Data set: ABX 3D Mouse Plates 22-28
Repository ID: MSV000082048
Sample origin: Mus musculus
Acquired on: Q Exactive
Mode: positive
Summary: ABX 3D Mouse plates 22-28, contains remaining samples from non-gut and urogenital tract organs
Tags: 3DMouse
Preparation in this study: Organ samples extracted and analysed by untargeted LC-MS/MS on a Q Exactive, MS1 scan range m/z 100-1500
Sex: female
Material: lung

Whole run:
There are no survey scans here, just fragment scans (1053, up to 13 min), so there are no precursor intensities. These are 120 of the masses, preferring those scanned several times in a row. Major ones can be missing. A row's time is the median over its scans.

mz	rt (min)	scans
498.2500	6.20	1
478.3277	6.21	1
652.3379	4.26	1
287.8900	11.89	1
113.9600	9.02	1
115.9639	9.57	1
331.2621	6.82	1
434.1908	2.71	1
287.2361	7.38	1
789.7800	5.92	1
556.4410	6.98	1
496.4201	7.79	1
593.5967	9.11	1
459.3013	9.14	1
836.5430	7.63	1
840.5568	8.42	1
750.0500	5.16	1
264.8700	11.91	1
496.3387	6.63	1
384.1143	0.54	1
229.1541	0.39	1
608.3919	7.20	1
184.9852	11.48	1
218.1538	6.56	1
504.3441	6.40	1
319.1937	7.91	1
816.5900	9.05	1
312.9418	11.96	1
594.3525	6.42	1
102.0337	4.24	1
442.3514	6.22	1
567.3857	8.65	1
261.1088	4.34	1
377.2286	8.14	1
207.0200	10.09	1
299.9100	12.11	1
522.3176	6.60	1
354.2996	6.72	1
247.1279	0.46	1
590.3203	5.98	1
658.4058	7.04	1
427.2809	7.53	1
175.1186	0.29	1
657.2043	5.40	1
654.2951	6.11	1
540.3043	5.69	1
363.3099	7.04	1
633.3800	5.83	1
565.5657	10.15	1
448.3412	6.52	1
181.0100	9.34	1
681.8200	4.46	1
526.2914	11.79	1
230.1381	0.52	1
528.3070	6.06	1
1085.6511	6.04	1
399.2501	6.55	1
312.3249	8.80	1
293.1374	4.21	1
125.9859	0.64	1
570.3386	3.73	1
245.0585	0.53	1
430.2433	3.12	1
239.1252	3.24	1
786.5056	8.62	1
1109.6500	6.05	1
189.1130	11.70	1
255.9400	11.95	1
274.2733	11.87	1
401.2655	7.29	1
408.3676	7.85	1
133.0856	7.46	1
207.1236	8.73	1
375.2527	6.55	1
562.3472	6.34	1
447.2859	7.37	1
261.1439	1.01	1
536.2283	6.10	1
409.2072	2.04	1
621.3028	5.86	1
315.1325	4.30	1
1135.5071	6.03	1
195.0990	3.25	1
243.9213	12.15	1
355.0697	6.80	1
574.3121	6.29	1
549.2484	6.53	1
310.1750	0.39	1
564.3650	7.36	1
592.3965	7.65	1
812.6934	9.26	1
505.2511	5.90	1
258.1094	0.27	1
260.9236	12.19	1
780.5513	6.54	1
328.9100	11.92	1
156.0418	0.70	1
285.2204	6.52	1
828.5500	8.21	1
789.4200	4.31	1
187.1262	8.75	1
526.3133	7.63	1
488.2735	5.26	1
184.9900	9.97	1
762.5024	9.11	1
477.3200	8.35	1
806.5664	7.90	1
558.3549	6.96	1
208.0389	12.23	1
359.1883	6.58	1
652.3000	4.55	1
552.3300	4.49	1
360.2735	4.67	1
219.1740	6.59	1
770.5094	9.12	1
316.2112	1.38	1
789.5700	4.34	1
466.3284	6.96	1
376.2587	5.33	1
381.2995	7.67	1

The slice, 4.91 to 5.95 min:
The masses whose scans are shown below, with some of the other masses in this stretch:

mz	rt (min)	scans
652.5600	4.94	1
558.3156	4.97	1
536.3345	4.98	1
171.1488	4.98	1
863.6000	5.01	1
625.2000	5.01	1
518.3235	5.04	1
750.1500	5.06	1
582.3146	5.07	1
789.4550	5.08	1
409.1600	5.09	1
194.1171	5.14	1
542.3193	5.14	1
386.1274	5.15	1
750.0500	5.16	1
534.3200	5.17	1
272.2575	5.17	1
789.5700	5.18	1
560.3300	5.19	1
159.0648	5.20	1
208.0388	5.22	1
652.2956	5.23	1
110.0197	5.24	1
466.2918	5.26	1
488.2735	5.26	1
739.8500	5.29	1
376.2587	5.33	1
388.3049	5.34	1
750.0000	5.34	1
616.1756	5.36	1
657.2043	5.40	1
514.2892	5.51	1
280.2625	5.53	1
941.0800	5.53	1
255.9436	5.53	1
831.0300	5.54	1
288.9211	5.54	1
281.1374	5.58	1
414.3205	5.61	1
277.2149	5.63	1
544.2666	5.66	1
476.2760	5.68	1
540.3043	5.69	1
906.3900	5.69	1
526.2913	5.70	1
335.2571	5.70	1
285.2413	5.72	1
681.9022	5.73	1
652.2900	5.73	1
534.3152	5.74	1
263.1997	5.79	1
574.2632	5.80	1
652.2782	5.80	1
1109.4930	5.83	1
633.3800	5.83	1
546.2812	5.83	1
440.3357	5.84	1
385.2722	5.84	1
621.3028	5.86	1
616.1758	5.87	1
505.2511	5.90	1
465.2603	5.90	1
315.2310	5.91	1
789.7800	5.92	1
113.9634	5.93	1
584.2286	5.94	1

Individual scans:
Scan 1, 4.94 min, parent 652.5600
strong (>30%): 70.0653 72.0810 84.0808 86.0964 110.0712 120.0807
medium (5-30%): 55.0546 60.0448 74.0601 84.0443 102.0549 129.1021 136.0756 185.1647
Low-mass fragments fit 136.0756 C8H10NO+, 129.1021 C6H13N2O+, 120.0807 C8H10N+, 110.0712 C5H8N3+, 102.0549 C4H8NO2+, 86.0964 C5H12N+, 84.0808 C5H10N+, 84.0443 C4H6NO+, 74.0601 C3H8NO+, 72.0810 C4H10N+, 70.0653 C4H8N+, 60.0448 C2H6NO+, 55.0546 C4H7+. Commonly read as 120.0807 (phenylalanine immonium), 110.0712 (histidine immonium), 86.0964 (leucine or isoleucine immonium), though other structures fit. Candidate ion formulas, none certain: C38H74N3O5+, score 0.36. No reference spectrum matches.

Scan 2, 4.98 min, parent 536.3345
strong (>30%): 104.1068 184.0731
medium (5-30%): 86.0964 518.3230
A weak lead: LPC 18:2;O, C26H50NO8P, [M+H]+. (p = 0.95).
Peaks:
  518.3230 C26H49NO7P+ (loss of H2O)
  184.0731 C5H15NO4P+
  104.1068 C5H14NO+
  86.0964 C5H12N+

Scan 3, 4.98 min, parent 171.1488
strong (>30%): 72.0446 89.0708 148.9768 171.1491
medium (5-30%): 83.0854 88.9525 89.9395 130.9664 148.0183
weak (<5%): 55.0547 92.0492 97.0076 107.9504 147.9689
Tentatively 3-Cyclohexyl-1,1-dimethylurea, CN(C)C(=O)NC1CCCCC1 (C9H18N2O, [M+H]+). (p = 0.59).
Peaks:
  171.1491 C9H19N2O+ (precursor)
  89.0708 C3H9N2O+ (loss of C6H10)
  83.0854 C6H11+ (loss of C3H8N2O)
  72.0446 C3H6NO+ (loss of C6H13N)
  55.0547 C4H7+
Candidates for C9H18N2O [M+H]+, with the chance of each:
  3-Cyclohexyl-1,1-dimethylurea, CN(C)C(=O)NC1CCCCC1: 0.59
  not listed: 0.41

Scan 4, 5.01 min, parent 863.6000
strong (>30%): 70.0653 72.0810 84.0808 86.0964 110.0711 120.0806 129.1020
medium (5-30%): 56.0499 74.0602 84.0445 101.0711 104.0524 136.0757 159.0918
Low-mass fragments fit 159.0918 C10H11N2+, 136.0757 C8H10NO+, 129.1020 C6H13N2O+, 120.0806 C8H10N+, 110.0711 C5H8N3+, 101.0711 C4H9N2O+, 86.0964 C5H12N+, 84.0808 C5H10N+, 84.0445 C4H6NO+, 74.0602 C3H8NO+, 72.0810 C4H10N+, 70.0653 C4H8N+, 56.0499 C3H6N+. Commonly read as 136.0757 (tyrosine immonium), 120.0806 (phenylalanine immonium), 110.0711 (histidine immonium), though other structures fit. Formula: undetermined. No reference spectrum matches.

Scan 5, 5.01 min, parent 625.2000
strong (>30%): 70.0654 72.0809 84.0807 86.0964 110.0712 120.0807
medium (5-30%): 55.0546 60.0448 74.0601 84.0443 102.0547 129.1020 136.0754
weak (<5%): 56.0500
Low-mass fragments fit 136.0754 C8H10NO+, 129.1020 C6H13N2O+, 120.0807 C8H10N+, 110.0712 C5H8N3+, 102.0547 C4H8NO2+, 86.0964 C5H12N+, 84.0807 C5H10N+, 84.0443 C4H6NO+, 74.0601 C3H8NO+, 72.0809 C4H10N+, 70.0654 C4H8N+, 60.0448 C2H6NO+, 55.0546 C4H7+. Commonly read as 120.0807 (phenylalanine immonium), 110.0712 (histidine immonium), 86.0964 (leucine or isoleucine immonium), though other structures fit. Formula: undetermined. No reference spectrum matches.

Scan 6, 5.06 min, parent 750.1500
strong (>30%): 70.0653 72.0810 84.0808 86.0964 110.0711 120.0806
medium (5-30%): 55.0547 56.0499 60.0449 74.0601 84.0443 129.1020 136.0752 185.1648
Low-mass fragments fit 136.0752 C8H10NO+, 129.1020 C6H13N2O+, 120.0806 C8H10N+, 110.0711 C5H8N3+, 86.0964 C5H12N+, 84.0808 C5H10N+, 84.0443 C4H6NO+, 74.0601 C3H8NO+, 72.0810 C4H10N+, 70.0653 C4H8N+, 60.0449 C2H6NO+, 56.0499 C3H6N+, 55.0547 C4H7+. Commonly read as 120.0806 (phenylalanine immonium), 110.0711 (histidine immonium), 86.0964 (leucine or isoleucine immonium), though other structures fit. Formula: undetermined. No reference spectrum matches.

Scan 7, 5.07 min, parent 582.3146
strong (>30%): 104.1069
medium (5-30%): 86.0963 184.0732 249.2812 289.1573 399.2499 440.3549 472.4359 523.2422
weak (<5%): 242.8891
Likely the lipid PC 20:3 (C28H50NO8P, [M+Na]+). (p = 0.74).
Peaks:
  523.2422 C25H41NaO8P+ (loss of C3H9N)
  289.1573 C21H21O+
  104.1069 C5H14NO+
  86.0963 C5H12N+

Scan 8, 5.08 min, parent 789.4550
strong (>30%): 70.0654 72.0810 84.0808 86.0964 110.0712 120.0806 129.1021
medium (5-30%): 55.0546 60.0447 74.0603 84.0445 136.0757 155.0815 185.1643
Low-mass fragments fit 155.0815 C7H11N2O2+, 136.0757 C8H10NO+, 129.1021 C6H13N2O+, 120.0806 C8H10N+, 110.0712 C5H8N3+, 86.0964 C5H12N+, 84.0808 C5H10N+, 84.0445 C4H6NO+, 74.0603 C3H8NO+, 72.0810 C4H10N+, 70.0654 C4H8N+, 60.0447 C2H6NO+, 55.0546 C4H7+. Commonly read as 120.0806 (phenylalanine immonium), 110.0712 (histidine immonium), 86.0964 (leucine or isoleucine immonium), though other structures fit. Formula: undetermined. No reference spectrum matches.

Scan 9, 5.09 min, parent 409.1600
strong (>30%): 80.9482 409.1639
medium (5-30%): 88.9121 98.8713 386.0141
Tentative composition C22H26NaO6+. A better scan would help confirm this.

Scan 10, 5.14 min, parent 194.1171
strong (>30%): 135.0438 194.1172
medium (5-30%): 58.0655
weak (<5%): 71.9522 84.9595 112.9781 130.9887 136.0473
Tentatively (4-carboxyphenyl)methyl-trimethylazanium, C[N+](C)(C)Cc1ccc(C(=O)O)cc1 (C11H16NO2, [M]+). (p = 0.57).
Peaks:
  194.1172 C11H16NO2+ (precursor)
  135.0438 C8H7O2+ (loss of C3H9N)
  58.0655 C3H8N+
Candidates for C11H16NO2 [M]+, with the chance of each:
  (4-carboxyphenyl)methyl-trimethylazanium, C[N+](C)(C)Cc1ccc(C(=O)O)cc1: 0.57
  (3-carboxyphenyl)methyl-trimethylazanium, C[N+](C)(C)Cc1cccc(C(=O)O)c1: 0.06
  not listed: 0.37

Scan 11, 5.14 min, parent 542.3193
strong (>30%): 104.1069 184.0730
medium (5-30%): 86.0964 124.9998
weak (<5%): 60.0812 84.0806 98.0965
Low-mass fragments fit 104.1069 C5H14NO+, 86.0964 C5H12N+. Commonly read as 104.1069 (choline), though other structures fit. Candidate ion formulas, none certain: C26H50NNaO7P+, score 0.15. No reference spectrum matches.

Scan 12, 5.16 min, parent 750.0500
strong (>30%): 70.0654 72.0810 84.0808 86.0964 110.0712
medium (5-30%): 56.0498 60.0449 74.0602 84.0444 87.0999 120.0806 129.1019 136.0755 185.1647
Low-mass fragments fit 136.0755 C8H10NO+, 129.1019 C6H13N2O+, 120.0806 C8H10N+, 110.0712 C5H8N3+, 86.0964 C5H12N+, 84.0808 C5H10N+, 84.0444 C4H6NO+, 74.0602 C3H8NO+, 72.0810 C4H10N+, 70.0654 C4H8N+, 56.0498 C3H6N+. Commonly read as 120.0806 (phenylalanine immonium), 110.0712 (histidine immonium), 86.0964 (leucine or isoleucine immonium), though other structures fit. Formula: undetermined. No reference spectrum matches.

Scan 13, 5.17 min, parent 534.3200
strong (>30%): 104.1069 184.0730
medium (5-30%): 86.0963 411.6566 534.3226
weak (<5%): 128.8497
Likely the lipid PC 18:2 (C26H48NO8P, [M+H]+). (p = 0.88).
Peaks:
  534.3226 C26H49NO8P+ (precursor)
  184.0730 C5H15NO4P+
  104.1069 C5H14NO+
  86.0963 C5H12N+

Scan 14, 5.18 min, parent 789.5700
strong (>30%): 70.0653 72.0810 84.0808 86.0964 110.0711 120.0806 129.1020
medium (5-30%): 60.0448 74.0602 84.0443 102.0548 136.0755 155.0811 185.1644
Low-mass fragments fit 155.0811 C7H11N2O2+, 136.0755 C8H10NO+, 129.1020 C6H13N2O+, 120.0806 C8H10N+, 110.0711 C5H8N3+, 102.0548 C4H8NO2+, 86.0964 C5H12N+, 84.0808 C5H10N+, 84.0443 C4H6NO+, 74.0602 C3H8NO+, 72.0810 C4H10N+, 70.0653 C4H8N+, 60.0448 C2H6NO+. Commonly read as 120.0806 (phenylalanine immonium), 110.0711 (histidine immonium), 86.0964 (leucine or isoleucine immonium), though other structures fit. Formula: undetermined. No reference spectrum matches.

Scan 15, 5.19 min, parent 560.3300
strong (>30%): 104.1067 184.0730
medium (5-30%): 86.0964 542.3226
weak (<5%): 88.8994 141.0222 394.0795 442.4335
The ion is C26H52NNaO8P+. (p = 0.93). Class: Glycerophospholipids. This ion alone may not settle the call.
Peaks:
  542.3226 C26H50NNaO7P+ (loss of H2O)
  104.1067 C5H14NO+
  86.0964 C5H12N+

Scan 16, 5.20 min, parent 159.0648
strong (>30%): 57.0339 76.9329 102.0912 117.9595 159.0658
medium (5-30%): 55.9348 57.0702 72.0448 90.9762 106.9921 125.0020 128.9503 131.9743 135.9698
Tentative composition C7H11O4+. A better scan would help confirm this.

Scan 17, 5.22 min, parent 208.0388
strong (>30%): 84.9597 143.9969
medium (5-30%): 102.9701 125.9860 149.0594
Reads as inorganic or metal-containing ion. (p = 0.80)

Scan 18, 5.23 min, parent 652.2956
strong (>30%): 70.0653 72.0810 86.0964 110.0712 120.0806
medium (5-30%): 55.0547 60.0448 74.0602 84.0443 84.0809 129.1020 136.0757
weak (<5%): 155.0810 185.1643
Low-mass fragments fit 136.0757 C8H10NO+, 129.1020 C6H13N2O+, 120.0806 C8H10N+, 110.0712 C5H8N3+, 86.0964 C5H12N+, 84.0809 C5H10N+, 84.0443 C4H6NO+, 74.0602 C3H8NO+, 72.0810 C4H10N+, 70.0653 C4H8N+, 60.0448 C2H6NO+, 55.0547 C4H7+. Commonly read as 120.0806 (phenylalanine immonium), 110.0712 (histidine immonium), 86.0964 (leucine or isoleucine immonium), though other structures fit. Formula: undetermined. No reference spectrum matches.

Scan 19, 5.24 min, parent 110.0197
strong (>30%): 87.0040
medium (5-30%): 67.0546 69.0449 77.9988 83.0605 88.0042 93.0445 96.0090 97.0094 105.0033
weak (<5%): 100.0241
Reads as inorganic or metal-containing ion. (p = 0.91)

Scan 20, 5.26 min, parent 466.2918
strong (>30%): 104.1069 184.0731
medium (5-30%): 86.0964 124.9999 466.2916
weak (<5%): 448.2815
lysophosphatidylcholine; LPC 14:1; C22H44NO7P; [M+H]+.
Peaks:
  466.2916 C22H45NO7P+ (precursor)
  448.2815 C22H43NO6P+ (loss of H2O)
  184.0731 C5H15NO4P+
  124.9999 C2H6O4P+
  104.1069 C5H14NO+
  86.0964 C5H12N+

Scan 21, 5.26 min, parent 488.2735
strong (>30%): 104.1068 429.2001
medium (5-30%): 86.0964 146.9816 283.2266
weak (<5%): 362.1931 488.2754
Comes out with scan 20, and the two masses fit one molecule, C22H44NO7P, as [M+H]+ there and [M+Na]+ here. The ion is then C22H44NNaO7P+.
Peaks:
  488.2754 C22H44NNaO7P+ (precursor)
  429.2001 C19H35NaO7P+ (loss of C3H9N)
  283.2266 C17H31O3+
  146.9816 C2H5NaO4P+
  104.1068 C5H14NO+
  86.0964 C5H12N+

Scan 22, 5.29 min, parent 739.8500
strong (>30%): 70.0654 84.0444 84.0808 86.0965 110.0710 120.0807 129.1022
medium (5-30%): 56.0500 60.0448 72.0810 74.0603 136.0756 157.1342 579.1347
Low-mass fragments fit 136.0756 C8H10NO+, 129.1022 C6H13N2O+, 120.0807 C8H10N+, 110.0710 C5H8N3+, 86.0965 C5H12N+, 84.0808 C5H10N+, 84.0444 C4H6NO+, 74.0603 C3H8NO+, 72.0810 C4H10N+, 70.0654 C4H8N+, 60.0448 C2H6NO+. Commonly read as 120.0807 (phenylalanine immonium), 110.0710 (histidine immonium), 86.0965 (leucine or isoleucine immonium), though other structures fit. Formula: undetermined. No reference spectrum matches.

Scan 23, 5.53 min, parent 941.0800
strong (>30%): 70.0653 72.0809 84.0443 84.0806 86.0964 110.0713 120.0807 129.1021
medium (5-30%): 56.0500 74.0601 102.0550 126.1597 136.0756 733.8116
Low-mass fragments fit 136.0756 C8H10NO+, 129.1021 C6H13N2O+, 120.0807 C8H10N+, 110.0713 C5H8N3+, 102.0550 C4H8NO2+, 86.0964 C5H12N+, 84.0806 C5H10N+, 84.0443 C4H6NO+, 74.0601 C3H8NO+, 72.0809 C4H10N+, 70.0653 C4H8N+, 56.0500 C3H6N+. Commonly read as 120.0807 (phenylalanine immonium), 110.0713 (histidine immonium), 86.0964 (leucine or isoleucine immonium), though other structures fit. Formula: undetermined. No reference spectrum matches.

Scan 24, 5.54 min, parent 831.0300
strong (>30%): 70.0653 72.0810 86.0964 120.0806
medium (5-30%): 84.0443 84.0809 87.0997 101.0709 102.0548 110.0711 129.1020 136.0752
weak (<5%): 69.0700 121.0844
Low-mass fragments fit 136.0752 C8H10NO+, 129.1020 C6H13N2O+, 120.0806 C8H10N+, 110.0711 C5H8N3+, 102.0548 C4H8NO2+, 101.0709 C4H9N2O+, 86.0964 C5H12N+, 84.0809 C5H10N+, 84.0443 C4H6NO+, 72.0810 C4H10N+, 70.0653 C4H8N+. Commonly read as 136.0752 (tyrosine immonium), 120.0806 (phenylalanine immonium), 110.0711 (histidine immonium), though other structures fit. Formula: undetermined. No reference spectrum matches.

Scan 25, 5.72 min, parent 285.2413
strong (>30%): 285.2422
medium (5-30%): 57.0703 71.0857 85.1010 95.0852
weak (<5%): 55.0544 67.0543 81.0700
The ion is C17H33O3+. (p = 1.00). Class: Glycerolipids.
Peaks:
  285.2422 C17H33O3+ (precursor)
  95.0852 C7H11+
  85.1010 C6H13+
  81.0700 C6H9+
  71.0857 C5H11+
  67.0543 C5H7+
  57.0703 C4H9+
  55.0544 C4H7+

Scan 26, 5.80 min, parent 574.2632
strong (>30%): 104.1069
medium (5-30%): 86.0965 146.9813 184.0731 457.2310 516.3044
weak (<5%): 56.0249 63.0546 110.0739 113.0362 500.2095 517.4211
Low-mass fragments fit 104.1069 C5H14NO+, 86.0965 C5H12N+. Commonly read as 104.1069 (choline), though other structures fit. Formula: undetermined. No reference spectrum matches.

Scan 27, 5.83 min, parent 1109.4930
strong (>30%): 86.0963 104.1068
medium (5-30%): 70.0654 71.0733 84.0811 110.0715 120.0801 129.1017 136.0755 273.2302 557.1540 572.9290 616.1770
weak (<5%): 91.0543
Low-mass fragments fit 136.0755 C8H10NO+, 129.1017 C6H13N2O+, 120.0801 C8H10N+, 110.0715 C5H8N3+, 104.1068 C5H14NO+, 86.0963 C5H12N+, 84.0811 C5H10N+, 70.0654 C4H8N+. Commonly read as 104.1068 (choline), 86.0963 (leucine or isoleucine immonium), though other structures fit. Formula: undetermined. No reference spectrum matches.

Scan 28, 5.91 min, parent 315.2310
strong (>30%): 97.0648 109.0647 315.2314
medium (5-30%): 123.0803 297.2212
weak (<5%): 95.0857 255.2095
Putatively progesterone (C21H30O2, [M+H]+): CC(=O)C1CCC2C3CCC4=CC(=O)CCC4(C)C3CCC12C The spectrum does not separate it from CC(=O)C1CCC2C3CC=C4CC(=O)CCC4(C)C3CCC12C.
Peaks:
  315.2314 C21H31O2+ (precursor)
  297.2212 C21H29O+ (loss of H2O)
  255.2095 C19H27+ (loss of C2H4O2)
  123.0803 C8H11O+
  109.0647 C7H9O+
  97.0648 C6H9O+

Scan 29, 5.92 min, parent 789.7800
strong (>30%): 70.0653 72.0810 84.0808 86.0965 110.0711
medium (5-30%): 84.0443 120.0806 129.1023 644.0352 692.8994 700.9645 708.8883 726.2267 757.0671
Low-mass fragments fit 129.1023 C6H13N2O+, 120.0806 C8H10N+, 110.0711 C5H8N3+, 86.0965 C5H12N+, 84.0808 C5H10N+, 84.0443 C4H6NO+, 72.0810 C4H10N+, 70.0653 C4H8N+. Commonly read as 120.0806 (phenylalanine immonium), 110.0711 (histidine immonium), 84.0808 (lysine or pipecolate immonium), though other structures fit. Formula: undetermined. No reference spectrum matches.

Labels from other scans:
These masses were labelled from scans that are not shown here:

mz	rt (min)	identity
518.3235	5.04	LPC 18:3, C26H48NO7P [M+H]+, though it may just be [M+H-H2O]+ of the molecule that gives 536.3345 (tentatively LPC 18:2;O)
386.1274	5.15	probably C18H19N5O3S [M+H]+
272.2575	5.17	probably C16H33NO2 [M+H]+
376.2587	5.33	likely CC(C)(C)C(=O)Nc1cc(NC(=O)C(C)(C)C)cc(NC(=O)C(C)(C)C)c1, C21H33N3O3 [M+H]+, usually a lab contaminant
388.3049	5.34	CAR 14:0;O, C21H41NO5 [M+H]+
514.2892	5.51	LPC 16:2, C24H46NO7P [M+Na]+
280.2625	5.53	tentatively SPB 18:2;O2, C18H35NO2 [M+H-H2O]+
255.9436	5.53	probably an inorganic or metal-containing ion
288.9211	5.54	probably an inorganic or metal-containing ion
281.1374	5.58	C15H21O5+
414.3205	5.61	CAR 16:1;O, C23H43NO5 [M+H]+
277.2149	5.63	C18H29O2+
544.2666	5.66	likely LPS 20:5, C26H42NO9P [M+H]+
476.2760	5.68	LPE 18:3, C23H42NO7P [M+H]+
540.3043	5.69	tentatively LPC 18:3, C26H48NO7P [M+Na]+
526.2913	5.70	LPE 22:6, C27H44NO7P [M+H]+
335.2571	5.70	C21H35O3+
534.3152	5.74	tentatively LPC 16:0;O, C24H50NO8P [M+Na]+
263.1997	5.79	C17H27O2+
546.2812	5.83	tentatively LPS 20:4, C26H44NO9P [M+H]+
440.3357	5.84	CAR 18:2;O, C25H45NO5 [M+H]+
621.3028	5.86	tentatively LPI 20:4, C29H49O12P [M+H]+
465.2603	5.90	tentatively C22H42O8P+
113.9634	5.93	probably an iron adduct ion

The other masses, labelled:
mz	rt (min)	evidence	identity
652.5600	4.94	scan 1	unknown
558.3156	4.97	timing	probably [M+Na]+ of the molecule that gives 536.3345 (tentatively LPC 18:2;O)
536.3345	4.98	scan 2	tentatively LPC 18:2;O, C26H50NO8P [M+H]+
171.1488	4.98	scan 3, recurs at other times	tentatively 3-Cyclohexyl-1,1-dimethylurea, C9H18N2O [M+H]+ (perhaps background, or a peak's tail)
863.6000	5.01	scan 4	unknown
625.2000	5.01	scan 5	unknown
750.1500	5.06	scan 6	unknown
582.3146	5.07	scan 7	likely PC 20:3, C28H50NO8P [M+Na]+
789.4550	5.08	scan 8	unknown
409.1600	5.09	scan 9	tentatively C22H26NaO6+
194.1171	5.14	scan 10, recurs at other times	tentatively (4-carboxyphenyl)methyl-trimethylazanium, C11H16NO2 [M]+, usually a lab contaminant (perhaps background, or a peak's tail)
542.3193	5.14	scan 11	unknown
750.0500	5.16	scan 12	unknown
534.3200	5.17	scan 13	likely PC 18:2, C26H48NO8P [M+H]+
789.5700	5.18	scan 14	unknown
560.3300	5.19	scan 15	probably C26H52NNaO8P+
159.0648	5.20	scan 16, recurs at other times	tentatively C7H11O4+ (perhaps background, or a peak's tail)
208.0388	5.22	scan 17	probably an inorganic or metal-containing ion
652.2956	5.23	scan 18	unknown
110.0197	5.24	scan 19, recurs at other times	probably an inorganic or metal-containing ion (perhaps background, or a peak's tail)
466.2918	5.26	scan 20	LPC 14:1, C22H44NO7P [M+H]+
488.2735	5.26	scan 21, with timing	probably [M+Na]+ of the molecule that gives 466.2918 (LPC 14:1)
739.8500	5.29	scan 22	unknown
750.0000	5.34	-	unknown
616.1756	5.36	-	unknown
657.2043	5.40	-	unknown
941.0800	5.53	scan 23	unknown
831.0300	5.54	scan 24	unknown
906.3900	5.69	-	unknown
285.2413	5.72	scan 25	C17H33O3+
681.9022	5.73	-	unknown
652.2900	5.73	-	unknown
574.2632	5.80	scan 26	unknown
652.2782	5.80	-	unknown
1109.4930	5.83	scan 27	unknown
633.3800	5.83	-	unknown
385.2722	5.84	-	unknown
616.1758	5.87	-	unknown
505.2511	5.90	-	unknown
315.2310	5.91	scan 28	putatively progesterone or an isomer, C21H30O2 [M+H]+
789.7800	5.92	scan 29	unknown
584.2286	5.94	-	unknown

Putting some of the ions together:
- At 4.98 min, 2 masses probably come from one molecule, tentatively LPC 18:2;O (C26H50NO8P): 536.3345 [M+H]+ and 558.3156 [M+Na]+.
- At 5.26 min, 2 masses probably come from one molecule, LPC 14:1 (C22H44NO7P): 466.2918 [M+H]+ and 488.2735 [M+Na]+.